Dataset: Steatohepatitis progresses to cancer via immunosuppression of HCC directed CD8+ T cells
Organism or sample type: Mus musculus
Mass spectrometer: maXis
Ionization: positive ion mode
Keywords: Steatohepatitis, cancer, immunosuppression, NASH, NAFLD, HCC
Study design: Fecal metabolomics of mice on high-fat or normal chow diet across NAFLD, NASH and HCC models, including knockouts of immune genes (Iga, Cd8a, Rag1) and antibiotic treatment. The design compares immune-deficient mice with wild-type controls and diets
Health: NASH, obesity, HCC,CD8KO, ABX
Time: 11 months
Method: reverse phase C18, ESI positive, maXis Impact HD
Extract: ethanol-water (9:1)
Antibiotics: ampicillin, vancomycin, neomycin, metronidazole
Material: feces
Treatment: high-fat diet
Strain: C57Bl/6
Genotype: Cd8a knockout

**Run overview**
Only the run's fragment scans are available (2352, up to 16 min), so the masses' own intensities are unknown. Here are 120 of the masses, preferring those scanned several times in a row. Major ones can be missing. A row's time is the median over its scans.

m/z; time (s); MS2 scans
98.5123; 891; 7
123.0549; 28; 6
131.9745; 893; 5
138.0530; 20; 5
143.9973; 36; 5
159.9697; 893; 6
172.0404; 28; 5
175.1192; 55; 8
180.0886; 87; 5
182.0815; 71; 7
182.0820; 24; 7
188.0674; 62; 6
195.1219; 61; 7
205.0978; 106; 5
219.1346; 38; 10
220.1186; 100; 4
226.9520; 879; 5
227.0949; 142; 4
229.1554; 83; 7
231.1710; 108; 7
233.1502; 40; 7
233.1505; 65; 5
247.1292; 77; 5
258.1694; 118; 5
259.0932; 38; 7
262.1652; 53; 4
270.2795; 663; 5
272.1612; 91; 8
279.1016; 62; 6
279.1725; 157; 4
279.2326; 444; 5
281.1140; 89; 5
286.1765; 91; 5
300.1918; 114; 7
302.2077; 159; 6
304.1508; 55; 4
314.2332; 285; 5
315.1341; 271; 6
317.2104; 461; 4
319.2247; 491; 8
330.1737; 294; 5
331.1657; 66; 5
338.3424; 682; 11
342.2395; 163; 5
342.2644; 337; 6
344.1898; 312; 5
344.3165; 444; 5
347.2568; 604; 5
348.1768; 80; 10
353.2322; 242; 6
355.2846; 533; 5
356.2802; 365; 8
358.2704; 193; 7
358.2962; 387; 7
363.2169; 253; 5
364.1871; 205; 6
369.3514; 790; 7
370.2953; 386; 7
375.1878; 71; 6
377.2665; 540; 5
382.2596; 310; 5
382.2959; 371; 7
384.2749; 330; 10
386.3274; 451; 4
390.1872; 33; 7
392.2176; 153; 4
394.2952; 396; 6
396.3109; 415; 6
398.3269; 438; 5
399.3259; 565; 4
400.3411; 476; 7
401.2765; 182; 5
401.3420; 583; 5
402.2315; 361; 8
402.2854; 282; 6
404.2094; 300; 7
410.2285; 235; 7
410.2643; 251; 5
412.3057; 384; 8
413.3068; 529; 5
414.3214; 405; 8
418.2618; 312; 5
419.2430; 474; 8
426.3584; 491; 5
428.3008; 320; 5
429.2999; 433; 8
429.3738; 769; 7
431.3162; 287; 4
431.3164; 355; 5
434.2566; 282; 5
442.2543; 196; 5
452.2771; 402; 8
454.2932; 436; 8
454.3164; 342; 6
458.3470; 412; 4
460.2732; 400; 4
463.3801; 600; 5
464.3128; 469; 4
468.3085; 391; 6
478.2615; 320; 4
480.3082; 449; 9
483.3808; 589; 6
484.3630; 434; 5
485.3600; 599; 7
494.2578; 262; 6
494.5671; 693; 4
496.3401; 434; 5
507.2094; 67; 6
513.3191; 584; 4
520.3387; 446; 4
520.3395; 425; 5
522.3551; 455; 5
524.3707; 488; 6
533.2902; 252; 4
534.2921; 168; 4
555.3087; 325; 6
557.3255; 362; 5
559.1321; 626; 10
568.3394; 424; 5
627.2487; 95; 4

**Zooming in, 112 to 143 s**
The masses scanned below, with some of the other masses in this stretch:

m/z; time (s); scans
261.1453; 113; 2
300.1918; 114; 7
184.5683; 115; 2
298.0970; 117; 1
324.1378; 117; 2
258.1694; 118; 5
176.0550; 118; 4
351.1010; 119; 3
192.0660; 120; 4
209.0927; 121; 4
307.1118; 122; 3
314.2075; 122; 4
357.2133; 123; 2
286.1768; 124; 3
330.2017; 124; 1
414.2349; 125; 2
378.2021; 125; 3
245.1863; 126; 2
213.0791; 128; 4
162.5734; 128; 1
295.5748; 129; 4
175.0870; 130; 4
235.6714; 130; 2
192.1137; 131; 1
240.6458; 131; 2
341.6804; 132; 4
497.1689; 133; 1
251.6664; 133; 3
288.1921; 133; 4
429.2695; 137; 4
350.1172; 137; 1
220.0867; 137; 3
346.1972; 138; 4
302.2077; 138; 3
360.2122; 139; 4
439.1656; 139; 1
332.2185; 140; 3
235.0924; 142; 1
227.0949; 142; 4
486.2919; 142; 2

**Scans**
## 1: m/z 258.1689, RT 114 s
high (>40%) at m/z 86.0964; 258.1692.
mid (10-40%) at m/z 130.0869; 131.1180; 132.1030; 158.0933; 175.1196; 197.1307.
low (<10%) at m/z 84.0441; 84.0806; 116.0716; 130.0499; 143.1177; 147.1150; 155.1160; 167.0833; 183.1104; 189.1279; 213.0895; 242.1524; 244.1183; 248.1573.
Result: Ion formula probably C13H24NO4+. This spectrum alone may not be enough to confirm it. Estimated probability 0.65.
Ranked candidates for C13H23NO4 [M+H]+: 4-oxo-4-(2,2,6,6-tetramethylpiperidin-4-yl)oxybutanoic acid, CC1(C)CC(OC(=O)CCC(=O)O)CC(C)(C)N1 (0.22) | none of these (0.78)
Peak formulas, by exact mass: 84.0441 C4H6NO+ | 84.0806 C5H10N+ | 86.0964 C5H12N+ | 116.0716 C5H10NO2+ | 130.0499 C5H8NO3+ | 130.0869 C6H12NO2+ | 132.1030 C6H14NO2+ | 147.1150 C11H15+ | 258.1692 C13H24NO4+ precursor

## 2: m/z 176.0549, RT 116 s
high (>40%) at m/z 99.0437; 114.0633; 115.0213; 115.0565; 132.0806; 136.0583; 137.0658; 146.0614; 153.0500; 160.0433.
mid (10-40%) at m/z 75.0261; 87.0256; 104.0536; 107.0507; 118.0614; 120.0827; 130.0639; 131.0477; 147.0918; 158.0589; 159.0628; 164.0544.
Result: Unassigned.

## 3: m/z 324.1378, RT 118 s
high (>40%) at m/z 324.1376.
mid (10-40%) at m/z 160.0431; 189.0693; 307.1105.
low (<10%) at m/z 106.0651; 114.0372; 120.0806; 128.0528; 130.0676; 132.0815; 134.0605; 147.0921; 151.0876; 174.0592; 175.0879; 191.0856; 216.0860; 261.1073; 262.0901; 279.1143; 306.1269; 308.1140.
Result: [M+H]+ of C15H21N3O3S, probably CC1(C)SC(CNC(=O)C(N)c2ccccc2)NC1C(=O)O. Estimated probability 0.70.
Ranked candidates for C15H21N3O3S [M+H]+: CC1(C)SC(CNC(=O)C(N)c2ccccc2)NC1C(=O)O (0.70) | none of these (0.30)
Peak formulas, by exact mass: 106.0651 C7H8N+ | 114.0372 C5H8NS+ | 120.0806 C8H10N+ | 128.0528 C6H10NS+ | 130.0676 C6H12NS+ | 132.0815 C9H10N+ | 134.0605 C8H8NO+ | 147.0921 C9H11N2+ | 151.0876 C8H11N2O+ | 160.0431 C6H10NO2S+ | 174.0592 C7H12NO2S+ | 189.0693 C7H13N2O2S+ | 191.0856 C7H15N2O2S+ | 216.0860 C13H14NS+ | 261.1073 C14H17N2OS+ loss of CH5NO2 | 262.0901 C14H16NO2S+ loss of CH6N2O | 279.1143 C14H19N2O2S+ loss of CH3NO | 306.1269 C15H20N3O2S+ loss of H2O | 307.1105 C15H19N2O3S+ loss of NH3 | 324.1376 C15H22N3O3S+ precursor

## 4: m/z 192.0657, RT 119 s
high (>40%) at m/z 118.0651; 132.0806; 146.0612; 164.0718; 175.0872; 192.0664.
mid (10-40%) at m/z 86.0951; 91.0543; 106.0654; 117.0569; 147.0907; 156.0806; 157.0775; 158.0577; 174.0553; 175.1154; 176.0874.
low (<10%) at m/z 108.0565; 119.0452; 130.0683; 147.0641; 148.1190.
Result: Ion formula probably C10H10NO3+. Estimated probability 0.88.
Peak formulas, by exact mass: 91.0543 C7H7+ | 106.0654 C7H8N+ loss of C3H2O3 | 118.0651 C8H8N+ loss of C2H2O3 | 146.0612 C9H8NO+ loss of CH2O2 | 164.0718 C9H10NO2+ loss of CO | 174.0553 C10H8NO2+ loss of H2O | 192.0664 C10H10NO3+ precursor

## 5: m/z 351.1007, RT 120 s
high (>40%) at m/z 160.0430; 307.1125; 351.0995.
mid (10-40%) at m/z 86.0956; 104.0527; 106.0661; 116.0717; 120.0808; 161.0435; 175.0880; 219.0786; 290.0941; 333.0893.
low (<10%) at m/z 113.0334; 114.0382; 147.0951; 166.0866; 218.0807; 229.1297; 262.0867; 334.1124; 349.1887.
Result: Likely formula C16H18N2O5S ([M+H]+, ion C16H19N2O5S+). Estimated probability 0.93.
Ranked candidates for C16H18N2O5S [M+H]+: penicillin v, CC1(C)SC2C(NC(=O)COc3ccccc3)C(=O)N2C1C(=O)O (0.08) | Penicillin X, CC1(C)SC2C(NC(=O)Cc3ccc(O)cc3)C(=O)N2C1C(=O)O (0.06) | CC1CSC2C(NC(=O)C(O)c3ccccc3)C(=O)N2C1C(=O)O (0.03) | none of these (0.83)
Peak formulas, by exact mass: 86.0956 C5H12N+ | 104.0527 C4H10NS+ | 106.0661 C7H8N+ | 113.0334 C4H5N2O2+ | 114.0382 C5H8NS+ | 116.0717 C5H10NO2+ | 120.0808 C8H10N+ | 160.0430 C6H10NO2S+ | 166.0866 C9H12NO2+ | 218.0807 C12H12NO3+ | 307.1125 C15H19N2O3S+ loss of CO2 | 333.0893 C16H17N2O4S+ loss of H2O | 351.0995 C16H19N2O5S+ precursor

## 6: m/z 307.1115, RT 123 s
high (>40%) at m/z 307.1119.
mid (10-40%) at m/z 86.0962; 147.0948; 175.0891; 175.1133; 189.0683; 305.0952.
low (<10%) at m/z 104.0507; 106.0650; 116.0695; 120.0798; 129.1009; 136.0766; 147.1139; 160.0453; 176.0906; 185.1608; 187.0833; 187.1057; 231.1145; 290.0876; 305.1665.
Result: Comes out with scan 3, and the two masses fit one molecule, C15H21N3O3S, as [M+H]+ there and [M+H-NH3]+ here. So this ion is probably C15H19N2O3S+.
Peak formulas, by exact mass: 86.0962 C5H12N+ | 104.0507 C7H6N+ | 106.0650 C7H8N+ | 116.0695 C5H10NO2+ | 120.0798 C8H10N+ | 129.1009 C6H13N2O+ | 136.0766 C8H10NO+ | 175.0891 C7H15N2OS+ | 187.1057 C8H15N2O3+ | 189.0683 C7H13N2O2S+ | 290.0876 C15H16NO3S+ loss of NH3 | 307.1119 C15H19N2O3S+ precursor

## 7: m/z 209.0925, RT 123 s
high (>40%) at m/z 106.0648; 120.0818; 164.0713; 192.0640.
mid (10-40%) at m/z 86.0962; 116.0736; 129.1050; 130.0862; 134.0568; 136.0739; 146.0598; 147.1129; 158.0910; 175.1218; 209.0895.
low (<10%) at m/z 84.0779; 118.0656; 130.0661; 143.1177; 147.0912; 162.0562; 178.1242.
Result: Tentatively 2-[[(2S)-2-amino-2-phenylacetyl]amino]acetic acid, NC(C(=O)NCC(=O)O)c1ccccc1 or a related isomer (C10H12N2O3, [M+H]+). Estimated probability 0.60.
Peak formulas, by exact mass: 106.0648 C7H8N+ | 118.0656 C8H8N+ loss of C2H5NO3 | 120.0818 C8H10N+ loss of C2H3NO3 | 130.0661 C9H8N+ loss of CH5NO3 | 136.0739 C8H10NO+ loss of C2H3NO2 | 146.0598 C9H8NO+ loss of CH5NO2 | 147.0912 C9H11N2+ loss of CH2O3 | 162.0562 C9H8NO2+ loss of CH5NO | 164.0713 C9H10NO2+ loss of CH3NO | 192.0640 C10H10NO3+ loss of NH3 | 209.0895 C10H13N2O3+ precursor

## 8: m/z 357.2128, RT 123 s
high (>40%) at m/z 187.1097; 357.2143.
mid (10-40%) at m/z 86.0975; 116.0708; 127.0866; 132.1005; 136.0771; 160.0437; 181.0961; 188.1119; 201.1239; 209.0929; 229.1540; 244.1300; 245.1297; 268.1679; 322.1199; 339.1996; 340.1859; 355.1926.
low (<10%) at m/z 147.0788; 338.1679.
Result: Ion formula probably C16H29N4O5+. Estimated probability 0.58.
Peak formulas, by exact mass: 86.0975 C5H12N+ | 116.0708 C5H10NO2+ | 127.0866 C6H11N2O+ | 136.0771 C8H10NO+ | 181.0961 C9H13N2O2+ | 201.1239 C9H17N2O3+ | 209.0929 C10H13N2O3+ | 229.1540 C11H21N2O3+ | 244.1300 C10H18N3O4+ | 245.1297 C14H17N2O2+ | 339.1996 C16H27N4O4+ loss of H2O | 340.1859 C16H26N3O5+ loss of NH3 | 357.2143 C16H29N4O5+ precursor

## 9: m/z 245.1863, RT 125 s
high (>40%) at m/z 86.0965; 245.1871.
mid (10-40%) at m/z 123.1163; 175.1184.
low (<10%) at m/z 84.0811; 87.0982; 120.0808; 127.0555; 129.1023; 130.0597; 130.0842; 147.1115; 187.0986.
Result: Likely formula C12H24N2O3 ([M+H]+, ion C12H25N2O3+). Estimated probability 0.91.
Ranked candidates for C12H24N2O3 [M+H]+: Leucylleucine, CC(C)CC(N)C(=O)NC(CC(C)C)C(=O)O (0.10) | H-Leu-Ile-OH, CCC(C)C(NC(=O)C(N)CC(C)C)C(=O)O (0.06) | none of these (0.84)
Peak formulas, by exact mass: 84.0811 C5H10N+ | 86.0965 C5H12N+ | 120.0808 C8H10N+ | 123.1163 C9H15+ | 127.0555 C10H7+ | 129.1023 C6H13N2O+ | 147.1115 C6H15N2O2+ loss of C6H10O | 245.1871 C12H25N2O3+ precursor

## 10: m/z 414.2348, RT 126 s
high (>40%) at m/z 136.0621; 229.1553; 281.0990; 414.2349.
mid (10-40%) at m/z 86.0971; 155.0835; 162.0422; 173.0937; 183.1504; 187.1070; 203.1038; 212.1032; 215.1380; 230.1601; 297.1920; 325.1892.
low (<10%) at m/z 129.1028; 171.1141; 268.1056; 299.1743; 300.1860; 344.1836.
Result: Likely formula C18H31N5O6 ([M+H]+, ion C18H32N5O6+). Estimated probability 0.95.
Ranked candidates for C18H31N5O6 [M+H]+: CCC(C)C(NC(=O)C1CCCN1C(=O)C(N)CC(N)=O)C(=O)NC(C)C(=O)O (in silico) (0.05) | CC(C)CC(NC(=O)C1CCCN1C(=O)CNC(=O)CN)C(=O)NC(C)C(=O)O (0.04) | CC(C)CC(NC(=O)C1CCCN1C(=O)C(N)CC(N)=O)C(=O)NC(C)C(=O)O (in silico) (0.03) | none of these (0.88)
Peak formulas, by exact mass: 86.0971 C5H12N+ | 129.1028 C6H13N2O+ | 171.1141 C8H15N2O2+ | 173.0937 C7H13N2O3+ | 183.1504 C10H19N2O+ | 187.1070 C8H15N2O3+ | 203.1038 C8H15N2O4+ | 212.1032 C9H14N3O3+ | 215.1380 C10H19N2O3+ | 229.1553 C11H21N2O3+ | 281.0990 C14H17O6+ | 297.1920 C14H25N4O3+ | 300.1860 C9H26N5O6+ | 344.1836 C15H26N3O6+ loss of C3H6N2 | 414.2349 C18H32N5O6+ precursor

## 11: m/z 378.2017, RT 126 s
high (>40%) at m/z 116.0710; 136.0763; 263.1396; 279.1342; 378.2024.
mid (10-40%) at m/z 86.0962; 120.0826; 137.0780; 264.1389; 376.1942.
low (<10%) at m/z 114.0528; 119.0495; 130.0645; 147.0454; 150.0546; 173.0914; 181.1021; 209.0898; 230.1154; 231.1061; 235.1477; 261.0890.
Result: Likely formula C19H27N3O5 ([M+H]+, ion C19H28N3O5+). Estimated probability 0.94.
Ranked candidates for C19H27N3O5 [M+H]+: Val-Tyr-Pro, CC(C)C(N)C(=O)NC(Cc1ccc(O)cc1)C(=O)N1CCCC1C(=O)O (0.13) | Tyr-Val-Pro, CC(C)C(NC(=O)C(N)Cc1ccc(O)cc1)C(=O)N1CCCC1C(=O)O (0.04) | none of these (0.83)
Peak formulas, by exact mass: 86.0962 C5H12N+ | 116.0710 C5H10NO2+ | 119.0495 C8H7O+ | 130.0645 C9H8N+ | 136.0763 C8H10NO+ | 147.0454 C9H7O2+ | 150.0546 C8H8NO2+ | 173.0914 C7H13N2O3+ | 181.1021 C14H13+ | 209.0898 C10H13N2O3+ | 235.1477 C18H19+ | 263.1396 C14H19N2O3+ | 264.1389 C18H18NO+ | 279.1342 C14H19N2O4+ loss of C5H9NO | 378.2024 C19H28N3O5+ precursor

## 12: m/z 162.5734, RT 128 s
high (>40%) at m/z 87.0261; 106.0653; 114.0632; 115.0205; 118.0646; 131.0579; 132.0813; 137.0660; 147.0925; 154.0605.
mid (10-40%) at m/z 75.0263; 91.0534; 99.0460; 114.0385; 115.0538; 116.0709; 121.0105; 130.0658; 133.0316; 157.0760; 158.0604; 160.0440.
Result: Not annotated.

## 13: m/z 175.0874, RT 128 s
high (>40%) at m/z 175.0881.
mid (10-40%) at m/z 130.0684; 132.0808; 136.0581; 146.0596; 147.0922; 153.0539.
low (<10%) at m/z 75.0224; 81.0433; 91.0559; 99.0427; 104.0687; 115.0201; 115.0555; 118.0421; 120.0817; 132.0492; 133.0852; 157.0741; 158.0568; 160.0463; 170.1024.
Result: Likely formula C10H10N2O ([M+H]+, ion C10H11N2O+). This scan alone may not settle the call. Estimated probability 0.78.
Peak formulas, by exact mass: 81.0433 C4H5N2+ loss of C6H6O | 91.0559 C7H7+ loss of C3H4N2O | 115.0555 C9H7+ loss of CH4N2O | 120.0817 C8H10N+ loss of C2HNO | 132.0808 C9H10N+ loss of HNCO | 146.0596 C9H8NO+ loss of CH3N | 147.0922 C9H11N2+ loss of CO | 175.0881 C10H11N2O+ precursor

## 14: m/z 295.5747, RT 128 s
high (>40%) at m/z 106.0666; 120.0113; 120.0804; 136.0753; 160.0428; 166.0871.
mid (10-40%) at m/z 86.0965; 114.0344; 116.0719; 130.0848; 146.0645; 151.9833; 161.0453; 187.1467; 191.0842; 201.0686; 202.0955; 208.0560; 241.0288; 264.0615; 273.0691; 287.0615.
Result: Fragments with one fitting formula: 86.0965 C5H12N+.

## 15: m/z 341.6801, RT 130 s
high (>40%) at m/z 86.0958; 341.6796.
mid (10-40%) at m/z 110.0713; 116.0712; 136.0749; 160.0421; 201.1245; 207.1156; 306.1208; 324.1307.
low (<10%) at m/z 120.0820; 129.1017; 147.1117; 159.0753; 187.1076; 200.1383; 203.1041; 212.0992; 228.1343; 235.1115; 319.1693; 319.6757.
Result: Fragments with one fitting formula: 116.0712 C5H10NO2+, 86.0958 C5H12N+.

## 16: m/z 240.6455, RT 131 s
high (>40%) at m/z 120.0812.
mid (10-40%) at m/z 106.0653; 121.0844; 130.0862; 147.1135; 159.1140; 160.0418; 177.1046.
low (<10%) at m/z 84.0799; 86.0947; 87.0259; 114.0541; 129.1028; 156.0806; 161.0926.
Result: No annotation.

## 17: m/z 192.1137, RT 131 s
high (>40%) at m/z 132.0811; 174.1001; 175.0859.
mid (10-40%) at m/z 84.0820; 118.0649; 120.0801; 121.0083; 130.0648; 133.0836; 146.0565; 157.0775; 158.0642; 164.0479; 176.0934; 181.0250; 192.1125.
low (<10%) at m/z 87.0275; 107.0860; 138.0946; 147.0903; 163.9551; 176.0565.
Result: Comes out with scan 13, and together they fit one molecule, C10H10N2O, as [M+H]+ there and [M+NH4]+ here. That would make the ion C10H14N3O+.
Peak formulas, by exact mass: 84.0820 C5H10N+ | 107.0860 C8H11+ loss of C2H3N3O | 118.0649 C8H8N+ loss of C2H6N2O | 120.0801 C8H10N+ loss of C2H4N2O | 130.0648 C9H8N+ loss of CH6N2O | 132.0811 C9H10N+ loss of CH4N2O | 147.0903 C9H11N2+ loss of CH3NO | 157.0775 C10H9N2+ loss of H2O + NH3 | 175.0859 C10H11N2O+ loss of NH3 | 192.1125 C10H14N3O+ precursor

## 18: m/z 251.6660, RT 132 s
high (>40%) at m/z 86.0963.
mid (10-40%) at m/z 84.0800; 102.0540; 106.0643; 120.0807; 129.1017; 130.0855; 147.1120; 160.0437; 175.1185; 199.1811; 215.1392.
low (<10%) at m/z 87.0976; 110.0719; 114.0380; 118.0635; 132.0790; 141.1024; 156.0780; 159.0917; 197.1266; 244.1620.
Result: No confident match or formula.

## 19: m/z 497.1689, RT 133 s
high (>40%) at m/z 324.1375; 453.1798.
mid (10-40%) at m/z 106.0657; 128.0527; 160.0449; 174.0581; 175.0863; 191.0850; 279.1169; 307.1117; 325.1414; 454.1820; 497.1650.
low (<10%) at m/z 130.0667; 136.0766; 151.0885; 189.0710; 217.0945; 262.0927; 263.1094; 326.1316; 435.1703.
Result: Likely formula C21H28N4O8S ([M+H]+, ion C21H29N4O8S+). Estimated probability 0.83.
Ranked candidates for C21H28N4O8S [M+H]+: CC1(C)SC(C(NC(=O)C(NC(=O)CCC(N)C(=O)O)c2ccccc2)C(=O)O)NC1C(=O)O (in silico) (0.15) | none of these (0.85)
Peak formulas, by exact mass: 106.0657 C7H8N+ | 128.0527 C6H10NS+ | 136.0766 C8H10NO+ | 151.0885 C5H15N2OS+ | 174.0581 C7H12NO2S+ | 175.0863 C10H11N2O+ | 262.0927 C10H16NO7+ | 435.1703 C20H27N4O5S+ loss of CH2O3 | 453.1798 C20H29N4O6S+ loss of CO2 | 497.1650 C21H29N4O8S+ precursor

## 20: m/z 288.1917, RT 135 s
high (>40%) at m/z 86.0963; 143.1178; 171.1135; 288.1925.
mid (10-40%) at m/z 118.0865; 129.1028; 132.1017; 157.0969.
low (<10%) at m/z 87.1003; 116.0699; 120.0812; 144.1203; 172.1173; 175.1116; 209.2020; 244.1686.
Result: Likely formula C13H25N3O4 ([M+H]+, ion C13H26N3O4+). Estimated probability 0.98.
Ranked candidates for C13H25N3O4 [M+H]+: Gly-Ile-Val, CCC(C)C(NC(=O)CN)C(=O)NC(C(=O)O)C(C)C (0.17) | Gly-Leu-Val, CC(C)CC(NC(=O)CN)C(=O)NC(C(=O)O)C(C)C (0.09) | Gly-Val-Ile, CCC(C)C(NC(=O)C(NC(=O)CN)C(C)C)C(=O)O (0.03) | none of these (0.71)
Peak formulas, by exact mass: 86.0963 C5H12N+ | 116.0699 C5H10NO2+ | 118.0865 C5H12NO2+ | 120.0812 C8H10N+ | 129.1028 C6H13N2O+ | 132.1017 C6H14NO2+ | 143.1178 C7H15N2O+ | 157.0969 C7H13N2O2+ | 171.1135 C8H15N2O2+ | 175.1116 C12H15O+ | 288.1925 C13H26N3O4+ precursor

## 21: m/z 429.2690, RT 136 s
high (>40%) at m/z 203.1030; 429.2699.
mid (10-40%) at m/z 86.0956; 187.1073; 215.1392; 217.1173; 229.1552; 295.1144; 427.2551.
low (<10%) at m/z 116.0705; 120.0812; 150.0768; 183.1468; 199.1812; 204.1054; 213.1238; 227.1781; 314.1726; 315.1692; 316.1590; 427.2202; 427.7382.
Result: Likely formula C20H36N4O6 ([M+H]+, ion C20H37N4O6+). This scan alone may not settle the call. Estimated probability 0.81.
Peak formulas, by exact mass: 86.0956 C5H12N+ | 116.0705 C5H10NO2+ | 120.0812 C8H10N+ | 150.0768 C5H12NO4+ | 187.1073 C8H15N2O3+ | 199.1812 C11H23N2O+ | 203.1030 C8H15N2O4+ | 213.1238 C10H17N2O3+ | 215.1392 C10H19N2O3+ | 217.1173 C9H17N2O4+ | 227.1781 C17H23+ | 229.1552 C11H21N2O3+ | 429.2699 C20H37N4O6+ precursor

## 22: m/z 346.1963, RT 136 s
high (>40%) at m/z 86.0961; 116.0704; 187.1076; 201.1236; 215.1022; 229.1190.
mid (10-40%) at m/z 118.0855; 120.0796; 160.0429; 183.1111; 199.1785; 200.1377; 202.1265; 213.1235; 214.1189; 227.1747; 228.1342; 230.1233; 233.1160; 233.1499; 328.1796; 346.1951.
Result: Likely formula C15H27N3O6 ([M+H]+, ion C15H28N3O6+). Estimated probability 0.94.
Peak formulas, by exact mass: 86.0961 C5H12N+ | 116.0704 C5H10NO2+ | 118.0855 C5H12NO2+ | 120.0796 C8H10N+ | 183.1111 C9H15N2O2+ | 187.1076 C8H15N2O3+ | 199.1785 C11H23N2O+ | 200.1377 C9H18N3O2+ | 201.1236 C9H17N2O3+ | 213.1235 C10H17N2O3+ | 214.1189 C9H16N3O3+ | 215.1022 C9H15N2O4+ | 227.1747 C12H23N2O2+ | 228.1342 C10H18N3O3+ | 229.1190 C10H17N2O4+ | 233.1160 C14H17O3+ | 233.1499 C10H21N2O4+ | 346.1951 C15H28N3O6+ precursor

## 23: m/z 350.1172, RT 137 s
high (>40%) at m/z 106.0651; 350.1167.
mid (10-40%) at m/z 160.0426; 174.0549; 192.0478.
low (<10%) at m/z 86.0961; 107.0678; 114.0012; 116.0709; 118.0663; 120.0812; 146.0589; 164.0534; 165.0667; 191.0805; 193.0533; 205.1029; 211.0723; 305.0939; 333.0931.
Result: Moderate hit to Ampicillin, c1ccccc1C(N)C(=O)NC1C(=O)N2C1SC(C)(C)C2C(=O)O; C16H19N3O4S as [M+H]+. The formula is firmer than the structure.
Peak formulas, by exact mass: 106.0651 C7H8N+ | 114.0012 C4H4NOS+ | 118.0663 C8H8N+ | 146.0589 C9H8NO+ | 160.0426 C6H10NO2S+ | 164.0534 C9H10NS+ | 165.0667 C8H9N2O2+ | 174.0549 C10H8NO2+ | 191.0805 C10H11N2O2+ | 192.0478 C10H10NOS+ | 305.0939 C15H17N2O3S+ loss of CH3NO | 333.0931 C16H17N2O4S+ loss of NH3 | 350.1167 C16H20N3O4S+ precursor

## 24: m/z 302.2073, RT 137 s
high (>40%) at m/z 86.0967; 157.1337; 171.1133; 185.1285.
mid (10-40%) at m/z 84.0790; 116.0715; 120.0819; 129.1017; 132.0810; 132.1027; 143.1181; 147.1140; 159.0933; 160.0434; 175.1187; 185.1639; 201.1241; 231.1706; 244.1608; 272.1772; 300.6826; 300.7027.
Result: Likely formula C14H27N3O4 ([M+H]+, ion C14H28N3O4+). Estimated probability 0.89.
Ranked candidates for C14H27N3O4 [M+H]+: Ala-Ile-Val, CCC(C)C(NC(=O)C(C)N)C(=O)NC(C(=O)O)C(C)C (0.06) | Ala-Leu-Val, CC(C)CC(NC(=O)C(C)N)C(=O)NC(C(=O)O)C(C)C (0.04) | none of these (0.90)
Peak formulas, by exact mass: 84.0790 C5H10N+ | 86.0967 C5H12N+ | 116.0715 C5H10NO2+ | 120.0819 C8H10N+ | 129.1017 C6H13N2O+ | 132.0810 C9H10N+ | 132.1027 C6H14NO2+ | 143.1181 C7H15N2O+ | 147.1140 C6H15N2O2+ | 157.1337 C8H17N2O+ | 159.0933 C10H11N2+ | 171.1133 C8H15N2O2+ | 185.1285 C9H17N2O2+ | 185.1639 C10H21N2O+ | 201.1241 C9H17N2O3+ | 231.1706 C11H23N2O3+ loss of C3H5NO

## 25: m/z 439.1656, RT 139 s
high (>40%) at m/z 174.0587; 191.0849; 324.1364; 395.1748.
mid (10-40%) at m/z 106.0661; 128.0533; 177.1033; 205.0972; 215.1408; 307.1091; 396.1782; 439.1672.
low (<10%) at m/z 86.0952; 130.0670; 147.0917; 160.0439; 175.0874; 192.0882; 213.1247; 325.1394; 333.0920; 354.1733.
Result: Likely formula C19H26N4O6S ([M+H]+, ion C19H27N4O6S+). Estimated probability 0.87.
Peak formulas, by exact mass: 86.0952 C5H12N+ | 106.0661 C7H8N+ | 128.0533 C6H10NS+ | 130.0670 C6H12NS+ | 147.0917 C9H11N2+ | 160.0439 C6H10NO2S+ | 174.0587 C7H12NO2S+ | 175.0874 C10H11N2O+ | 177.1033 C10H13N2O+ | 205.0972 C11H13N2O2+ | 213.1247 C10H17N2O3+ | 333.0920 C16H17N2O4S+ | 395.1748 C18H27N4O4S+ loss of CO2 | 439.1672 C19H27N4O6S+ precursor

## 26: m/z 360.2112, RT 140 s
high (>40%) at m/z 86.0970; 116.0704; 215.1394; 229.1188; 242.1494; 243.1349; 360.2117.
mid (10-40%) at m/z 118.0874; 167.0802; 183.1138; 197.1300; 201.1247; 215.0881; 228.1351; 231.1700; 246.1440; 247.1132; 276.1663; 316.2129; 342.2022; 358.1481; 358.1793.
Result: Likely formula C16H29N3O6 ([M+H]+, ion C16H30N3O6+). Estimated probability 0.95.
Peak formulas, by exact mass: 86.0970 C5H12N+ | 116.0704 C5H10NO2+ | 118.0874 C5H12NO2+ | 167.0802 C8H11N2O2+ | 183.1138 C9H15N2O2+ | 197.1300 C10H17N2O2+ | 201.1247 C9H17N2O3+ | 215.1394 C10H19N2O3+ | 228.1351 C10H18N3O3+ | 229.1188 C10H17N2O4+ | 231.1700 C11H23N2O3+ | 242.1494 C11H20N3O3+ | 243.1349 C11H19N2O4+ | 246.1440 C10H20N3O4+ | 342.2022 C16H28N3O5+ loss of H2O | 360.2117 C16H30N3O6+ precursor

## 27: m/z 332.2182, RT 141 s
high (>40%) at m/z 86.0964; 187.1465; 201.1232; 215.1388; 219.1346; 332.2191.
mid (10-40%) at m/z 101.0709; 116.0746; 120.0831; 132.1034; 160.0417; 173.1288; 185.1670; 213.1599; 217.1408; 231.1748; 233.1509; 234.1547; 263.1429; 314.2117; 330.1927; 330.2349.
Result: Likely formula C15H29N3O5 ([M+H]+, ion C15H30N3O5+). Estimated probability 0.96.
Peak formulas, by exact mass: 86.0964 C5H12N+ | 101.0709 C4H9N2O+ | 132.1034 C6H14NO2+ | 173.1288 C8H17N2O2+ | 187.1465 C14H19+ | 201.1232 C9H17N2O3+ | 213.1599 C11H21N2O2+ | 215.1388 C10H19N2O3+ | 219.1346 C9H19N2O4+ | 233.1509 C10H21N2O4+ loss of C5H9NO | 332.2191 C15H30N3O5+ precursor

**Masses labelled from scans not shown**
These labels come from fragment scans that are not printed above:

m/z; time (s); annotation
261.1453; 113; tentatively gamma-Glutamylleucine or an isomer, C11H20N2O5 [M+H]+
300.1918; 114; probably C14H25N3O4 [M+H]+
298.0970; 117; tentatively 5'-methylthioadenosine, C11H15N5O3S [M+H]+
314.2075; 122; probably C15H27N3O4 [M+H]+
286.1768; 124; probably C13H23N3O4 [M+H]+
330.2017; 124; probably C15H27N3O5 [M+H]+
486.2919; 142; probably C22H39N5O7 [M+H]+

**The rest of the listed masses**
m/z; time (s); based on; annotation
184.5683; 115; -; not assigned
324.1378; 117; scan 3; likely CC1(C)SC(CNC(=O)C(N)c2ccccc2)NC1C(=O)O, C15H21N3O3S [M+H]+
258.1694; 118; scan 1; tentatively C13H24NO4+
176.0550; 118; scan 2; not assigned
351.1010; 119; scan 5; probably C16H18N2O5S [M+H]+
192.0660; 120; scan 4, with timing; probably [M+H-NH3]+ of the molecule that gives 209.0927 (C10H12N2O3)
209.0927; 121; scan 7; tentatively 2-[[(2S)-2-amino-2-phenylacetyl]amino]acetic acid or an isomer, C10H12N2O3 [M+H]+
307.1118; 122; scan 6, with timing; probably [M+H-NH3]+ of the molecule that gives 324.1378 (likely CC1(C)SC(CNC(=O)C(N)c2ccccc2)NC1C(=O)O)
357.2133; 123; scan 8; tentatively C16H29N4O5+
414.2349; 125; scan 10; probably C18H31N5O6 [M+H]+
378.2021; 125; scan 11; probably C19H27N3O5 [M+H]+
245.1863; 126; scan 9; probably C12H24N2O3 [M+H]+
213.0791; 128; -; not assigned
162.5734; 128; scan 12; not assigned
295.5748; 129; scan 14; not assigned
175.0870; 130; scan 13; probably C10H10N2O [M+H]+
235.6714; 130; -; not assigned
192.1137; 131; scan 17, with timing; probably [M+NH4]+ of the molecule that gives 175.0870 (C10H10N2O)
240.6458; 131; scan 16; not assigned
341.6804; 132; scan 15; not assigned
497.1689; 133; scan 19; probably C21H28N4O8S [M+H]+
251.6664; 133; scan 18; not assigned
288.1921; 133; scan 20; probably C13H25N3O4 [M+H]+
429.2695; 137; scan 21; probably C20H36N4O6 [M+H]+
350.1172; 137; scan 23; tentatively Ampicillin or an isomer, C16H19N3O4S [M+H]+
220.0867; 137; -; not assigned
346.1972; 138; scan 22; probably C15H27N3O6 [M+H]+
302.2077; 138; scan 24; probably C14H27N3O4 [M+H]+
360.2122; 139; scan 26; probably C16H29N3O6 [M+H]+
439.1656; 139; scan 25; probably C19H26N4O6S [M+H]+
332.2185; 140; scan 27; probably C15H29N3O5 [M+H]+
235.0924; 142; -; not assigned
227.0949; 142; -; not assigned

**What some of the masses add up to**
- At 117 s, 2 masses probably come from one molecule, likely CC1(C)SC(CNC(=O)C(N)c2ccccc2)NC1C(=O)O (C15H21N3O3S): 324.1378 [M+H]+ and 307.1118 [M+H-NH3]+.
- At 121 s, 2 masses probably come from one molecule, tentatively 2-[[(2S)-2-amino-2-phenylacetyl]amino]acetic acid or an isomer (C10H12N2O3): 209.0927 [M+H]+ and 192.0660 [M+H-NH3]+.
- At 130 s, 2 masses probably come from one molecule, C10H10N2O: 175.0870 [M+H]+ and 192.1137 [M+NH4]+.